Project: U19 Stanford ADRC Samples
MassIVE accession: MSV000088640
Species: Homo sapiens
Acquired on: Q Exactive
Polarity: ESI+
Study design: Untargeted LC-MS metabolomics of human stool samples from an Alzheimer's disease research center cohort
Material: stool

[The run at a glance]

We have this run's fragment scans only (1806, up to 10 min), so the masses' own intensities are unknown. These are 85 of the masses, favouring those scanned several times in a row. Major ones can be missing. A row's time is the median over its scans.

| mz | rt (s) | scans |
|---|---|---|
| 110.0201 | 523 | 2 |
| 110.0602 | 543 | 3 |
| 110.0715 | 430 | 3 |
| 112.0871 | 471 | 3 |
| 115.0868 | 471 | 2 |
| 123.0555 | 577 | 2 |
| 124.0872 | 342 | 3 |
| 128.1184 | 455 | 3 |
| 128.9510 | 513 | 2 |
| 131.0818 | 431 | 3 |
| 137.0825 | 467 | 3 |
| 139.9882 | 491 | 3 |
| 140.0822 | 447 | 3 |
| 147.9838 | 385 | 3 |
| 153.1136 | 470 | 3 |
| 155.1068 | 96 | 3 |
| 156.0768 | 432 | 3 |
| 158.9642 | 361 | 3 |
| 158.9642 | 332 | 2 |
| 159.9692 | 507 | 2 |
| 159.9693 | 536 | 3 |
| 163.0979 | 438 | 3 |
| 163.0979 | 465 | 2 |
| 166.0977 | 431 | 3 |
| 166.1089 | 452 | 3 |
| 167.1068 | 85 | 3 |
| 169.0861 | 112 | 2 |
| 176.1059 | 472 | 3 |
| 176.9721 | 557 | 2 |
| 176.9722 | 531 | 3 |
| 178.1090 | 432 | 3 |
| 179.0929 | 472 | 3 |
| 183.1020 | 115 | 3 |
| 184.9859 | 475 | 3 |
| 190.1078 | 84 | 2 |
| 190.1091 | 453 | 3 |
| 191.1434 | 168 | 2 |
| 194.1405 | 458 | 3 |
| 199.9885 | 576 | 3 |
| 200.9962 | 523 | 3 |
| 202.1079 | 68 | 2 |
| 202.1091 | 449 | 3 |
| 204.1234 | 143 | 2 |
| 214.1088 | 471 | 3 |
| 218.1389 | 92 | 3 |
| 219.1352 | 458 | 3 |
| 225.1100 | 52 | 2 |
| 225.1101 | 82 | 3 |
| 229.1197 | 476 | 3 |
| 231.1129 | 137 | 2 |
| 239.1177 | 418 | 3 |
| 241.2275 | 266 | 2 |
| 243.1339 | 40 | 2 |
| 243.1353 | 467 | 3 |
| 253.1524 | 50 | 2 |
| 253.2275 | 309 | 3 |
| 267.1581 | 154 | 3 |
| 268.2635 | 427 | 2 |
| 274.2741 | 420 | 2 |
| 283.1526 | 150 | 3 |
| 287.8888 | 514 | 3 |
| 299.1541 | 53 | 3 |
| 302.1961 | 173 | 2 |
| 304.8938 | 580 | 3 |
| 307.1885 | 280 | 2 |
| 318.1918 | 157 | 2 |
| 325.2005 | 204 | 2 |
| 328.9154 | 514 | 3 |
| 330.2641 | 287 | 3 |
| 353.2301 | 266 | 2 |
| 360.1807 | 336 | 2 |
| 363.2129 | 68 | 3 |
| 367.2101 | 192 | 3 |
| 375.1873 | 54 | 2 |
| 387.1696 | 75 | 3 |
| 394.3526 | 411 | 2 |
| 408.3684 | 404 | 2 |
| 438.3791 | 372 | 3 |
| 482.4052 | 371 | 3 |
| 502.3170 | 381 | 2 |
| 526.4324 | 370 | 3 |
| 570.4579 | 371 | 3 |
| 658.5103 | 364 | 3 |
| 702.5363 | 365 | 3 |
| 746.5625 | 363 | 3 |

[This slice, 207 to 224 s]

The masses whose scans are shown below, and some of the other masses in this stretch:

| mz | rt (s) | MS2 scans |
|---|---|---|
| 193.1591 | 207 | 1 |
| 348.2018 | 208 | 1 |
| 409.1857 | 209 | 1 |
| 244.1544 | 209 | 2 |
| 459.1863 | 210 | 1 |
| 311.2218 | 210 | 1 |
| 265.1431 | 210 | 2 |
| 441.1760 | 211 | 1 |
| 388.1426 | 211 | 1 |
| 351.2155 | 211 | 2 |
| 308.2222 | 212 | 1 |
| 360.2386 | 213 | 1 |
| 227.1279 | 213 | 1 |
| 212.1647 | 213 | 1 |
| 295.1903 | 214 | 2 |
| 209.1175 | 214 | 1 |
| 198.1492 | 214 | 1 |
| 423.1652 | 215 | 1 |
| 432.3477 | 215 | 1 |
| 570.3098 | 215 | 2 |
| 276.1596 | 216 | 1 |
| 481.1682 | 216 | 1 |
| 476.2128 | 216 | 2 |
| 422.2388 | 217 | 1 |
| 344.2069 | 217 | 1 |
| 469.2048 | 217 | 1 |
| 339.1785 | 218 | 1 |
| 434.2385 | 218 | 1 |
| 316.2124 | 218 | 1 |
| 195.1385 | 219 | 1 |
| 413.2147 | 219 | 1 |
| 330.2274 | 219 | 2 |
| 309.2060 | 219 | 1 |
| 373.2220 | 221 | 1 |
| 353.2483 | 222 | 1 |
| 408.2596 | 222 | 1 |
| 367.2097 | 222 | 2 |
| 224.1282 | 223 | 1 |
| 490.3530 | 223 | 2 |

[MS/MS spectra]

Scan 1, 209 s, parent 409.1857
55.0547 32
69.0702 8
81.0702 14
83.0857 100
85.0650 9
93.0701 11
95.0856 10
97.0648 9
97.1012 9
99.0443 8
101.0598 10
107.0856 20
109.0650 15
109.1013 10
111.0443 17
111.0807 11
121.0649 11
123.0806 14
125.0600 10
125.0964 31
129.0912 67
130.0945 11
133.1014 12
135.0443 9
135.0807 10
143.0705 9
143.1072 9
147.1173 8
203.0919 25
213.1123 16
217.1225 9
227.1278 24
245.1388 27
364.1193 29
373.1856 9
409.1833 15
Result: Tentative composition C21H29O8+. (p = 0.63).
Peak formulas, by exact mass: 55.0547 = C4H7+ | 69.0702 = C5H9+ | 81.0702 = C6H9+ | 83.0857 = C6H11+ | 85.0650 = C5H9O+ | 93.0701 = C7H9+ | 95.0856 = C7H11+ | 97.0648 = C6H9O+ | 97.1012 = C7H13+ | 99.0443 = C5H7O2+ | 101.0598 = C5H9O2+ | 107.0856 = C8H11+ | 109.0650 = C7H9O+ | 109.1013 = C8H13+ | 111.0443 = C6H7O2+ | 111.0807 = C7H11O+ | 121.0649 = C8H9O+ | 123.0806 = C8H11O+ | 125.0600 = C7H9O2+ | 125.0964 = C8H13O+ | 129.0912 = C7H13O2+ | 133.1014 = C10H13+ | 135.0443 = C8H7O2+ | 135.0807 = C9H11O+ | 143.0705 = C7H11O3+ | 143.1072 = C8H15O2+ | 147.1173 = C11H15+ | 203.0919 = C9H15O5+ | 213.1123 = C11H17O4+ | 217.1225 = C14H17O2+ | 227.1278 = C12H19O4+ | 245.1388 = C12H21O5+ | 409.1833 = C21H29O8+ precursor

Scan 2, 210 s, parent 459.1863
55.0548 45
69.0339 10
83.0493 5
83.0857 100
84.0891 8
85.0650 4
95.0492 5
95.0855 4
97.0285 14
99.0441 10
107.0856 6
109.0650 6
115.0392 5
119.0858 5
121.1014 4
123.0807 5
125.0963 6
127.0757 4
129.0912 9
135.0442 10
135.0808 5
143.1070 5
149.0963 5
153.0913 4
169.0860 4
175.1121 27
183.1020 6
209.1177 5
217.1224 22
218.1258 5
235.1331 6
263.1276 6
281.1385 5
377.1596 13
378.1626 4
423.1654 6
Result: Likely formula C21H30O11 ([M+H]+, ion C21H31O11+). (p = 0.93).
Peak formulas, by exact mass: 55.0548 = C4H7+ | 69.0339 = C4H5O+ | 83.0493 = C5H7O+ | 83.0857 = C6H11+ | 95.0492 = C6H7O+ | 95.0855 = C7H11+ | 97.0285 = C5H5O2+ | 99.0441 = C5H7O2+ | 107.0856 = C8H11+ | 109.0650 = C7H9O+ | 115.0392 = C5H7O3+ | 119.0858 = C9H11+ | 123.0807 = C8H11O+ | 125.0963 = C8H13O+ | 127.0757 = C7H11O2+ | 129.0912 = C7H13O2+ | 135.0442 = C8H7O2+ | 135.0808 = C9H11O+ | 143.1070 = C8H15O2+ | 149.0963 = C10H13O+ | 169.0860 = C9H13O3+ | 175.1121 = C12H15O+ | 183.1020 = C10H15O3+ | 209.1177 = C12H17O3+ | 217.1224 = C14H17O2+ | 235.1331 = C14H19O3+ | 263.1276 = C15H19O4+ | 281.1385 = C15H21O5+ | 377.1596 = C20H25O7+ | 423.1654 = C21H27O9+

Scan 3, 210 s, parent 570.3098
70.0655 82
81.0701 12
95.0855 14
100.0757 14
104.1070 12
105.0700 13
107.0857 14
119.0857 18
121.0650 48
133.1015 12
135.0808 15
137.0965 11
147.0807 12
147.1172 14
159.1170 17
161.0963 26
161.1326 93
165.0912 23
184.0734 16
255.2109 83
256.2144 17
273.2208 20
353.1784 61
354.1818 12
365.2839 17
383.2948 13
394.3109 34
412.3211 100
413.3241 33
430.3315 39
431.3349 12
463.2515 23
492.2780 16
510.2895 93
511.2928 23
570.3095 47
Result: Likely formula C29H47NO8S ([M+H]+, ion C29H48NO8S+). (p = 0.90). Class: Steroids and steroid derivatives.
Peak formulas, by exact mass: 70.0655 = C4H8N+ | 81.0701 = C6H9+ | 95.0855 = C7H11+ | 100.0757 = C5H10NO+ | 104.1070 = C5H14NO+ | 105.0700 = C8H9+ | 107.0857 = C8H11+ | 119.0857 = C9H11+ | 121.0650 = C8H9O+ | 133.1015 = C10H13+ | 135.0808 = C9H11O+ | 137.0965 = C9H13O+ | 147.0807 = C10H11O+ | 147.1172 = C11H15+ | 159.1170 = C12H15+ | 161.0963 = C11H13O+ | 161.1326 = C12H17+ | 165.0912 = C10H13O2+ | 255.2109 = C19H27+ | 273.2208 = C19H29O+ | 353.1784 = C19H29O4S+ | 365.2839 = C26H37O+ | 383.2948 = C26H39O2+ | 394.3109 = C27H40NO+ | 412.3211 = C27H42NO2+ | 430.3315 = C27H44NO3+ | 463.2515 = C26H39O5S+ | 492.2780 = C27H42NO5S+ | 510.2895 = C27H44NO6S+ | 570.3095 = C29H48NO8S+ precursor

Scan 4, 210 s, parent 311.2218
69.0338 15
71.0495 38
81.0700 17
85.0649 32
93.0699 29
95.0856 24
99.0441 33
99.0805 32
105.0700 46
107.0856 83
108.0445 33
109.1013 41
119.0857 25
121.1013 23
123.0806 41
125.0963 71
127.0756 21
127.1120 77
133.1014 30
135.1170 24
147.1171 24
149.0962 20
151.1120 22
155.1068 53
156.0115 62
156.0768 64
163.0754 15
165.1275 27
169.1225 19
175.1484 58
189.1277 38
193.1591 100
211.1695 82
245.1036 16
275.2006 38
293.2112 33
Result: The ion is C18H31O4+. (p = 1.00).
Peak formulas, by exact mass: 69.0338 = C4H5O+ | 71.0495 = C4H7O+ | 81.0700 = C6H9+ | 85.0649 = C5H9O+ | 93.0699 = C7H9+ | 95.0856 = C7H11+ | 99.0441 = C5H7O2+ | 99.0805 = C6H11O+ | 105.0700 = C8H9+ | 107.0856 = C8H11+ | 109.1013 = C8H13+ | 119.0857 = C9H11+ | 121.1013 = C9H13+ | 123.0806 = C8H11O+ | 125.0963 = C8H13O+ | 127.0756 = C7H11O2+ | 127.1120 = C8H15O+ | 133.1014 = C10H13+ | 135.1170 = C10H15+ | 147.1171 = C11H15+ | 149.0962 = C10H13O+ | 151.1120 = C10H15O+ | 155.1068 = C9H15O2+ | 163.0754 = C10H11O2+ | 165.1275 = C11H17O+ | 169.1225 = C10H17O2+ | 175.1484 = C13H19+ | 193.1591 = C13H21O+ | 211.1695 = C13H23O2+ | 275.2006 = C18H27O2+ | 293.2112 = C18H29O3+

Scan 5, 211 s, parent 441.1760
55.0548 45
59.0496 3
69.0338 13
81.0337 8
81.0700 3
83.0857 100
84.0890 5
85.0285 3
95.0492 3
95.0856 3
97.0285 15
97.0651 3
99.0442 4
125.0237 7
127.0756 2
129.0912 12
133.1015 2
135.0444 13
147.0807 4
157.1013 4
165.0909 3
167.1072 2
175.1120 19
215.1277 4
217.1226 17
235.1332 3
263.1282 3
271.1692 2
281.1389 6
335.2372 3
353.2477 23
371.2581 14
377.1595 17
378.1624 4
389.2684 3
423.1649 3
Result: Comes out with scan 2, and the two masses fit one molecule, C21H30O11, as [M+H]+ there and [M+H-H2O]+ here. So this ion is probably C21H29O10+.
Peak formulas, by exact mass: 55.0548 = C4H7+ | 69.0338 = C4H5O+ | 81.0337 = C5H5O+ | 83.0857 = C6H11+ | 97.0285 = C5H5O2+ | 125.0237 = C6H5O3+ | 129.0912 = C7H13O2+ | 135.0444 = C8H7O2+ | 175.1120 = C12H15O+ | 215.1277 = C11H19O4+ | 217.1226 = C14H17O2+ | 281.1389 = C15H21O5+ | 377.1595 = C20H25O7+

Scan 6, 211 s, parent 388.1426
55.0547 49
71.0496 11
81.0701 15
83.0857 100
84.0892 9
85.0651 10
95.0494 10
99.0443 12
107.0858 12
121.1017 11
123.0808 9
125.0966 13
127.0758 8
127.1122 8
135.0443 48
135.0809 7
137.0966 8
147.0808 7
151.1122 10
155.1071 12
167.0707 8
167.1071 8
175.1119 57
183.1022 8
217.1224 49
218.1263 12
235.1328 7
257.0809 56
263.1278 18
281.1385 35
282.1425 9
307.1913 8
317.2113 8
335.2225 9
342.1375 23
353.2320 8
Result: Tentative composition C17H26NO7S+. (p = 0.59).
Possible structures for C17H25NO7S [M+H]+ (probability): Cc1ccc(C(=O)NCCS(=O)(=O)O)cc1OCCCC(C)(C)C(=O)O (in silico) 8% | Cc1ccc(C(=O)O)cc1OCCCC(C)(C)C(=O)NCCS(=O)(=O)O (in silico) 3% | something else 89%
Peak formulas, by exact mass: 55.0547 = C4H7+ | 71.0496 = C4H7O+ | 81.0701 = C6H9+ | 83.0857 = C6H11+ | 85.0651 = C5H9O+ | 95.0494 = C6H7O+ | 99.0443 = C5H7O2+ | 107.0858 = C8H11+ | 121.1017 = C9H13+ | 123.0808 = C8H11O+ | 125.0966 = C8H13O+ | 127.0758 = C7H11O2+ | 127.1122 = C8H15O+ | 135.0443 = C8H7O2+ | 135.0809 = C9H11O+ | 137.0966 = C9H13O+ | 147.0808 = C10H11O+ | 151.1122 = C10H15O+ | 155.1071 = C9H15O2+ | 167.0707 = C9H11O3+ | 167.1071 = C10H15O2+ | 175.1119 = C12H15O+ | 183.1022 = C10H15O3+ | 217.1224 = C14H17O2+ | 235.1328 = C14H19O3+ | 257.0809 = C15H13O4+ | 263.1278 = C15H19O4+ | 281.1385 = C15H21O5+ | 342.1375 = C16H24NO5S+

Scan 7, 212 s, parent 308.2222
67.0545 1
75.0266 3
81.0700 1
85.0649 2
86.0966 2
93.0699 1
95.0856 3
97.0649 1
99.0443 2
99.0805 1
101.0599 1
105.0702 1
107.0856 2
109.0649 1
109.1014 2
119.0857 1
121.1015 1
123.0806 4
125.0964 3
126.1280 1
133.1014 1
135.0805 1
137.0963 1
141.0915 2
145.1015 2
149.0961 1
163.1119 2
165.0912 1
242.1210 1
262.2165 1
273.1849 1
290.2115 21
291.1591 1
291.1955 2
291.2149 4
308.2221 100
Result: The ion is C18H30NO3+. (p = 1.00).
Peak formulas, by exact mass: 67.0545 = C5H7+ | 81.0700 = C6H9+ | 85.0649 = C5H9O+ | 86.0966 = C5H12N+ | 93.0699 = C7H9+ | 95.0856 = C7H11+ | 97.0649 = C6H9O+ | 99.0443 = C5H7O2+ | 99.0805 = C6H11O+ | 101.0599 = C5H9O2+ | 105.0702 = C8H9+ | 107.0856 = C8H11+ | 109.0649 = C7H9O+ | 109.1014 = C8H13+ | 119.0857 = C9H11+ | 121.1015 = C9H13+ | 123.0806 = C8H11O+ | 125.0964 = C8H13O+ | 126.1280 = C8H16N+ | 133.1014 = C10H13+ | 135.0805 = C9H11O+ | 137.0963 = C9H13O+ | 141.0915 = C8H13O2+ | 145.1015 = C11H13+ | 149.0961 = C10H13O+ | 163.1119 = C11H15O+ | 165.0912 = C10H13O2+ | 262.2165 = C17H28NO+ | 273.1849 = C18H25O2+ | 290.2115 = C18H28NO2+ | 291.1955 = C18H27O3+ | 308.2221 = C18H30NO3+ precursor

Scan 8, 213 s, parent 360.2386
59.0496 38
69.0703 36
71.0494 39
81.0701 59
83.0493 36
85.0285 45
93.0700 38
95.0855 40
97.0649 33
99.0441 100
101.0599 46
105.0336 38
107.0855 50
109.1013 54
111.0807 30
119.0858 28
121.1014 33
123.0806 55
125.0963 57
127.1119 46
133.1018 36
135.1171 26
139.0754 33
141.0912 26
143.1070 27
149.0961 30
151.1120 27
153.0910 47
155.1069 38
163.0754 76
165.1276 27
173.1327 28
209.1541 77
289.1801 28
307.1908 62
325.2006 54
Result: The ion is C18H34NO6+. (p = 0.99).
Peak formulas, by exact mass: 59.0496 = C3H7O+ | 69.0703 = C5H9+ | 71.0494 = C4H7O+ | 81.0701 = C6H9+ | 83.0493 = C5H7O+ | 85.0285 = C4H5O2+ | 93.0700 = C7H9+ | 95.0855 = C7H11+ | 97.0649 = C6H9O+ | 99.0441 = C5H7O2+ | 101.0599 = C5H9O2+ | 105.0336 = C7H5O+ | 107.0855 = C8H11+ | 109.1013 = C8H13+ | 111.0807 = C7H11O+ | 119.0858 = C9H11+ | 121.1014 = C9H13+ | 123.0806 = C8H11O+ | 125.0963 = C8H13O+ | 127.1119 = C8H15O+ | 133.1018 = C10H13+ | 135.1171 = C10H15+ | 139.0754 = C8H11O2+ | 141.0912 = C8H13O2+ | 143.1070 = C8H15O2+ | 149.0961 = C10H13O+ | 151.1120 = C10H15O+ | 153.0910 = C9H13O2+ | 155.1069 = C9H15O2+ | 163.0754 = C10H11O2+ | 165.1276 = C11H17O+ | 173.1327 = C13H17+ | 209.1541 = C13H21O2+ | 289.1801 = C18H25O3+ | 307.1908 = C18H27O4+ | 325.2006 = C18H29O5+

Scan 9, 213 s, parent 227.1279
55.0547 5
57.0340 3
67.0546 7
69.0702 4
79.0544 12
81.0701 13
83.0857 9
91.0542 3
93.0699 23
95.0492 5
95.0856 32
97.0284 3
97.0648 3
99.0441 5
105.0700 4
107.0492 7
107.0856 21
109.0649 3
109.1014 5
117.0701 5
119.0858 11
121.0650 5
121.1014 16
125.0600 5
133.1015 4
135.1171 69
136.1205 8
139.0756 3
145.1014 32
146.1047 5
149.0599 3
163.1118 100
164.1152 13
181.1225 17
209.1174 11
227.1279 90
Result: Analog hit: Dihydroactinidiolide | CC1(C)CCCC2(C)OC(=O)C=C12 | [M+H]+ | delta +46.0055 | +CH2O2. 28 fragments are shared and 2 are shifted. Formula C12H18O4, [M+H]+. The link is tentative.
Peak formulas, by exact mass: 55.0547 = C4H7+ | 67.0546 = C5H7+ | 69.0702 = C5H9+ | 79.0544 = C6H7+ | 81.0701 = C6H9+ | 91.0542 = C7H7+ | 93.0699 = C7H9+ | 95.0492 = C6H7O+ | 95.0856 = C7H11+ | 97.0648 = C6H9O+ | 99.0441 = C5H7O2+ | 105.0700 = C8H9+ | 107.0492 = C7H7O+ | 107.0856 = C8H11+ | 109.0649 = C7H9O+ | 109.1014 = C8H13+ | 117.0701 = C9H9+ | 119.0858 = C9H11+ | 121.0650 = C8H9O+ | 121.1014 = C9H13+ | 125.0600 = C7H9O2+ | 135.1171 = C10H15+ | 139.0756 = C8H11O2+ | 145.1014 = C11H13+ | 149.0599 = C9H9O2+ | 163.1118 = C11H15O+ | 181.1225 = C11H17O2+ | 209.1174 = C12H17O3+ | 227.1279 = C12H19O4+ precursor

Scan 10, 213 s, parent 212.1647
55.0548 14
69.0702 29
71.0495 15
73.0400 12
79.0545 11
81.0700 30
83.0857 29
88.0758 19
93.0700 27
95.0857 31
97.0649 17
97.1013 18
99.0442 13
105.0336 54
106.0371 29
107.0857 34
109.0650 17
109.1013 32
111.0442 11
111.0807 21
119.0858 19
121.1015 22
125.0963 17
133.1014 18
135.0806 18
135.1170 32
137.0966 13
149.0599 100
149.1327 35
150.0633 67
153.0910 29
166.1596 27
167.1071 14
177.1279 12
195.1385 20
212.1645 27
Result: The ion is C12H22NO2+. (p = 0.99).
Peak formulas, by exact mass: 55.0548 = C4H7+ | 69.0702 = C5H9+ | 71.0495 = C4H7O+ | 79.0545 = C6H7+ | 81.0700 = C6H9+ | 83.0857 = C6H11+ | 88.0758 = C4H10NO+ | 93.0700 = C7H9+ | 95.0857 = C7H11+ | 97.0649 = C6H9O+ | 97.1013 = C7H13+ | 99.0442 = C5H7O2+ | 105.0336 = C7H5O+ | 107.0857 = C8H11+ | 109.0650 = C7H9O+ | 109.1013 = C8H13+ | 111.0442 = C6H7O2+ | 111.0807 = C7H11O+ | 119.0858 = C9H11+ | 121.1015 = C9H13+ | 125.0963 = C8H13O+ | 133.1014 = C10H13+ | 135.0806 = C9H11O+ | 135.1170 = C10H15+ | 137.0966 = C9H13O+ | 149.1327 = C11H17+ | 153.0910 = C9H13O2+ | 166.1596 = C11H20N+ | 167.1071 = C10H15O2+ | 177.1279 = C12H17O+ | 195.1385 = C12H19O2+ | 212.1645 = C12H22NO2+ precursor

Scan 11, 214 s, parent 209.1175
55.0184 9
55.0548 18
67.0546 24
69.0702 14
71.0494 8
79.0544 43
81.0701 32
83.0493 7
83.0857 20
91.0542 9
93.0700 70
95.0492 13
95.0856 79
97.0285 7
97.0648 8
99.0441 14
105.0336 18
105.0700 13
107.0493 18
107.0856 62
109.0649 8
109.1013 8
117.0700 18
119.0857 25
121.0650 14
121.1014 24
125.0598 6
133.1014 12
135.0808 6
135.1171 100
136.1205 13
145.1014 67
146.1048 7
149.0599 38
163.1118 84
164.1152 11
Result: Elutes with scan 9, and the two masses fit one molecule, C12H18O4, as [M+H]+ there and [M+H-H2O]+ here. That would make the ion C12H17O3+.
Peak formulas, by exact mass: 55.0184 = C3H3O+ | 55.0548 = C4H7+ | 67.0546 = C5H7+ | 69.0702 = C5H9+ | 71.0494 = C4H7O+ | 79.0544 = C6H7+ | 81.0701 = C6H9+ | 83.0493 = C5H7O+ | 83.0857 = C6H11+ | 91.0542 = C7H7+ | 93.0700 = C7H9+ | 95.0492 = C6H7O+ | 95.0856 = C7H11+ | 97.0285 = C5H5O2+ | 97.0648 = C6H9O+ | 99.0441 = C5H7O2+ | 105.0336 = C7H5O+ | 105.0700 = C8H9+ | 107.0493 = C7H7O+ | 107.0856 = C8H11+ | 109.0649 = C7H9O+ | 109.1013 = C8H13+ | 117.0700 = C9H9+ | 119.0857 = C9H11+ | 121.0650 = C8H9O+ | 121.1014 = C9H13+ | 125.0598 = C7H9O2+ | 133.1014 = C10H13+ | 135.0808 = C9H11O+ | 135.1171 = C10H15+ | 145.1014 = C11H13+ | 149.0599 = C9H9O2+ | 163.1118 = C11H15O+

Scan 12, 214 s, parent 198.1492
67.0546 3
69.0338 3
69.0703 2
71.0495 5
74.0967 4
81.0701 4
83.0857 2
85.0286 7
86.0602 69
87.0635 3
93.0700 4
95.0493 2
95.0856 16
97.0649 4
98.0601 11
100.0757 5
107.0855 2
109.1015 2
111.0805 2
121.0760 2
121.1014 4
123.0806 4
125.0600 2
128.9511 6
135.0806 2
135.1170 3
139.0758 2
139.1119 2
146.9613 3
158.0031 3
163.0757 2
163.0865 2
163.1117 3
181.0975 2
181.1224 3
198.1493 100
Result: The ion is C11H20NO2+. (p = 0.99).
Peak formulas, by exact mass: 67.0546 = C5H7+ | 69.0338 = C4H5O+ | 71.0495 = C4H7O+ | 74.0967 = C4H12N+ | 81.0701 = C6H9+ | 85.0286 = C4H5O2+ | 86.0602 = C4H8NO+ | 93.0700 = C7H9+ | 95.0856 = C7H11+ | 97.0649 = C6H9O+ | 98.0601 = C5H8NO+ | 100.0757 = C5H10NO+ | 121.1014 = C9H13+ | 123.0806 = C8H11O+ | 135.1170 = C10H15+ | 163.1117 = C11H15O+ | 198.1493 = C11H20NO2+ precursor

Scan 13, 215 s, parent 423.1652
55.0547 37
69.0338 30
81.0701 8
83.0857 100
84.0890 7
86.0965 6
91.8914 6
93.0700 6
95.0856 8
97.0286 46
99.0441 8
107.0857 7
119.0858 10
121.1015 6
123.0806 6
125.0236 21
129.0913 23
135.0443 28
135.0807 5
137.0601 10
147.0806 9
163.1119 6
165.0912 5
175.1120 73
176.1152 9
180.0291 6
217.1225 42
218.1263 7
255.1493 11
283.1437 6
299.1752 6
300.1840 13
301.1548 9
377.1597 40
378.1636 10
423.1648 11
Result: Likely formula C21H26O9 ([M+H]+, ion C21H27O9+). (p = 0.83).
Peak formulas, by exact mass: 55.0547 = C4H7+ | 69.0338 = C4H5O+ | 81.0701 = C6H9+ | 83.0857 = C6H11+ | 93.0700 = C7H9+ | 95.0856 = C7H11+ | 97.0286 = C5H5O2+ | 99.0441 = C5H7O2+ | 107.0857 = C8H11+ | 119.0858 = C9H11+ | 121.1015 = C9H13+ | 123.0806 = C8H11O+ | 125.0236 = C6H5O3+ | 129.0913 = C7H13O2+ | 135.0443 = C8H7O2+ | 135.0807 = C9H11O+ | 137.0601 = C8H9O2+ | 147.0806 = C10H11O+ | 163.1119 = C11H15O+ | 165.0912 = C10H13O2+ | 175.1120 = C12H15O+ | 217.1225 = C14H17O2+ | 377.1597 = C20H25O7+ | 423.1648 = C21H27O9+ precursor

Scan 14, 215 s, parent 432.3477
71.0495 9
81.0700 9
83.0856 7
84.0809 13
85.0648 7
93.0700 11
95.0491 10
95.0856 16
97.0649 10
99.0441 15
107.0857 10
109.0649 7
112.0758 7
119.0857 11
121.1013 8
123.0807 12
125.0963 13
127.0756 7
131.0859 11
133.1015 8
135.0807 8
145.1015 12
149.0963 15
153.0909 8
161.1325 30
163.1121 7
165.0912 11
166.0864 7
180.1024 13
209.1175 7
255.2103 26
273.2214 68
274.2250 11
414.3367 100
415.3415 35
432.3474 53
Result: Likely formula C27H45NO3 ([M+H]+, ion C27H46NO3+). (p = 0.88). Class: Steroids and steroid derivatives.
Peak formulas, by exact mass: 71.0495 = C4H7O+ | 81.0700 = C6H9+ | 83.0856 = C6H11+ | 84.0809 = C5H10N+ | 85.0648 = C5H9O+ | 93.0700 = C7H9+ | 95.0491 = C6H7O+ | 95.0856 = C7H11+ | 97.0649 = C6H9O+ | 99.0441 = C5H7O2+ | 107.0857 = C8H11+ | 109.0649 = C7H9O+ | 112.0758 = C6H10NO+ | 119.0857 = C9H11+ | 121.1013 = C9H13+ | 123.0807 = C8H11O+ | 125.0963 = C8H13O+ | 127.0756 = C7H11O2+ | 131.0859 = C10H11+ | 133.1015 = C10H13+ | 135.0807 = C9H11O+ | 145.1015 = C11H13+ | 149.0963 = C10H13O+ | 153.0909 = C9H13O2+ | 161.1325 = C12H17+ | 163.1121 = C11H15O+ | 165.0912 = C10H13O2+ | 166.0864 = C9H12NO2+ | 180.1024 = C10H14NO2+ | 209.1175 = C12H17O3+ | 255.2103 = C19H27+ | 273.2214 = C19H29O+ | 414.3367 = C27H44NO2+ | 432.3474 = C27H46NO3+ precursor

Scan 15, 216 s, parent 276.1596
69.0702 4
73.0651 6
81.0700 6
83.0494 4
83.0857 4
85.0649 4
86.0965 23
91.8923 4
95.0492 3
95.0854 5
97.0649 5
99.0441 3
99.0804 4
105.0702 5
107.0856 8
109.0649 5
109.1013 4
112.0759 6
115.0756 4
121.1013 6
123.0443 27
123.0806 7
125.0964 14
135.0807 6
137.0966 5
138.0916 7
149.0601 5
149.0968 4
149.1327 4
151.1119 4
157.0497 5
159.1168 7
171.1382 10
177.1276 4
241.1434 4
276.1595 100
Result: Likely formula C16H21NO3 ([M+H]+, ion C16H22NO3+). (p = 0.84).
Possible structures for C16H21NO3 [M+H]+ (probability): O=C(C=CCCc1ccc(O)c(O)c1)N1CCCCC1 (in silico) 22% | something else 78%
Peak formulas, by exact mass: 69.0702 = C5H9+ | 73.0651 = C4H9O+ | 81.0700 = C6H9+ | 83.0494 = C5H7O+ | 83.0857 = C6H11+ | 85.0649 = C5H9O+ | 86.0965 = C5H12N+ | 95.0492 = C6H7O+ | 95.0854 = C7H11+ | 97.0649 = C6H9O+ | 99.0441 = C5H7O2+ | 99.0804 = C6H11O+ | 105.0702 = C8H9+ | 107.0856 = C8H11+ | 109.0649 = C7H9O+ | 109.1013 = C8H13+ | 112.0759 = C6H10NO+ | 115.0756 = C6H11O2+ | 121.1013 = C9H13+ | 123.0443 = C7H7O2+ | 123.0806 = C8H11O+ | 125.0964 = C8H13O+ | 135.0807 = C9H11O+ | 137.0966 = C9H13O+ | 138.0916 = C8H12NO+ | 149.0601 = C9H9O2+ | 149.0968 = C10H13O+ | 149.1327 = C11H17+ | 151.1119 = C10H15O+ | 159.1168 = C12H15+ | 171.1382 = C10H19O2+ | 177.1276 = C12H17O+ | 276.1595 = C16H22NO3+ precursor

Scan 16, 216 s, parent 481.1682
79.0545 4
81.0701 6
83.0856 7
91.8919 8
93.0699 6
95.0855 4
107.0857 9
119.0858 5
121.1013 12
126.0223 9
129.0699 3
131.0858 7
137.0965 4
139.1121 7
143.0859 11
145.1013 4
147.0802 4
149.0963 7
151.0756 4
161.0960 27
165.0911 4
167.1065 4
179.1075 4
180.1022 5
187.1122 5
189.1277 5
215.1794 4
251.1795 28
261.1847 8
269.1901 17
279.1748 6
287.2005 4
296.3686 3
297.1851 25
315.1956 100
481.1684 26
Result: Small ions: 161.0960 C11H13O+, 149.0963 C10H13O+, 143.0859 C11H11+, 139.1121 C9H15O+, 131.0858 C10H11+, 121.1013 C9H13+, 119.0858 C9H11+, 107.0857 C8H11+, 93.0699 C7H9+, 83.0856 C6H11+, 81.0701 C6H9+. Ranked ion formulas (unconfirmed): C21H30NaO11+ 0.38.

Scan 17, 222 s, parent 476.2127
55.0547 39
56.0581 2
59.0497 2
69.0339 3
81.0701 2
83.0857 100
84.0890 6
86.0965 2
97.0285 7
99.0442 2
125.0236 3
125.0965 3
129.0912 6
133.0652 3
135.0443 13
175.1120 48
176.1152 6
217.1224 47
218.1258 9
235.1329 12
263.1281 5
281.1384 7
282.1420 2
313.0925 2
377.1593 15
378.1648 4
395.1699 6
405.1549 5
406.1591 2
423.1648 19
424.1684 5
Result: Likely formula C21H30O11 ([M+NH4]+, ion C21H34NO11+). (p = 0.97).
Peak formulas, by exact mass: 55.0547 = C4H7+ | 83.0857 = C6H11+ | 97.0285 = C5H5O2+ | 129.0912 = C7H13O2+ | 135.0443 = C8H7O2+ | 175.1120 = C12H15O+ | 217.1224 = C14H17O2+ | 235.1329 = C14H19O3+ | 263.1281 = C15H19O4+ | 281.1384 = C15H21O5+ | 377.1593 = C20H25O7+ | 395.1699 = C20H27O8+ | 405.1549 = C21H25O8+ | 423.1648 = C21H27O9+

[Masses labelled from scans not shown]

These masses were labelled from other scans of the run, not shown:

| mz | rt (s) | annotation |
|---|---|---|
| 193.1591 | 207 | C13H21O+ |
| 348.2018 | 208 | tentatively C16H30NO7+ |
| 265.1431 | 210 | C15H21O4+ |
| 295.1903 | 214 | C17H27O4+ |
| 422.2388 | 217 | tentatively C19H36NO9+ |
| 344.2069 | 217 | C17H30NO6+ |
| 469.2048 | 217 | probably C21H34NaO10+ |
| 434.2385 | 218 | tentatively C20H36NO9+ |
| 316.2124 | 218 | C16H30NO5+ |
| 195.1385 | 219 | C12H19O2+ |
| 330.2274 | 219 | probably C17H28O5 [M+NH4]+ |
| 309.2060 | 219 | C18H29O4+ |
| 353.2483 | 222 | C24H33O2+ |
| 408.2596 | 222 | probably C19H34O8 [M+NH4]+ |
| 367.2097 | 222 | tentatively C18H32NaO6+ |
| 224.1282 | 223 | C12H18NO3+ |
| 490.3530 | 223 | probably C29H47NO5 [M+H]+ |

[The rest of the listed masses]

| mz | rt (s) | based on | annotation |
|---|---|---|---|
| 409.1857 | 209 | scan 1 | tentatively C21H29O8+ |
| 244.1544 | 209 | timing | probably [M+NH4]+ of the molecule that gives 227.1279 (C12H18O4) |
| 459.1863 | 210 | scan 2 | probably C21H30O11 [M+H]+ |
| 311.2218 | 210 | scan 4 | C18H31O4+ |
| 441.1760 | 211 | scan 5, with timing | probably [M+H-H2O]+ of the molecule that gives 459.1863 (C21H30O11) |
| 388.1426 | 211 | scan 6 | tentatively C17H26NO7S+ |
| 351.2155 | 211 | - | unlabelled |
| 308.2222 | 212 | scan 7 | C18H30NO3+ |
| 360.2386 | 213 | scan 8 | C18H34NO6+ |
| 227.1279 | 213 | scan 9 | probably C12H18O4 [M+H]+ |
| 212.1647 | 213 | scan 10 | C12H22NO2+ |
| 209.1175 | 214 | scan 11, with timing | probably [M+H-H2O]+ of the molecule that gives 227.1279 (C12H18O4) |
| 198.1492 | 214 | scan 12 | C11H20NO2+ |
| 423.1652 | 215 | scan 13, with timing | probably [M+H-2H2O]+ of the molecule that gives 476.2128 (C21H30O11) |
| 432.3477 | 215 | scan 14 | probably C27H45NO3 [M+H]+ |
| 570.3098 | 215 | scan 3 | probably C29H47NO8S [M+H]+ |
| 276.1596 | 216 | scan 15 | probably C16H21NO3 [M+H]+ |
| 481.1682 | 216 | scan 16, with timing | probably [M+Na]+ of the molecule that gives 476.2128 (C21H30O11) |
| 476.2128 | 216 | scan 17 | probably C21H30O11 [M+NH4]+ |
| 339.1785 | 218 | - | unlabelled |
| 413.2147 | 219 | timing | probably [M+Na]+ of the molecule that gives 408.2596 (C19H34O8) |
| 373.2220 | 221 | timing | probably [M+H-H2O]+ of the molecule that gives 408.2596 (C19H34O8) |

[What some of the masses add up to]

- At 210 s, 2 masses probably come from one molecule, C21H30O11: 459.1863 [M+H]+ and 441.1760 [M+H-H2O]+.
- At 213 s, 3 masses probably come from one molecule, C12H18O4: 227.1279 [M+H]+, 244.1544 [M+NH4]+ and 209.1175 [M+H-H2O]+.
- At 216 s, 3 masses probably come from one molecule, C21H30O11: 476.2128 [M+NH4]+, 481.1682 [M+Na]+ and 423.1652 [M+H-2H2O]+.
- At 222 s, 3 masses probably come from one molecule, C19H34O8: 408.2596 [M+NH4]+, 413.2147 [M+Na]+ and 373.2220 [M+H-H2O]+.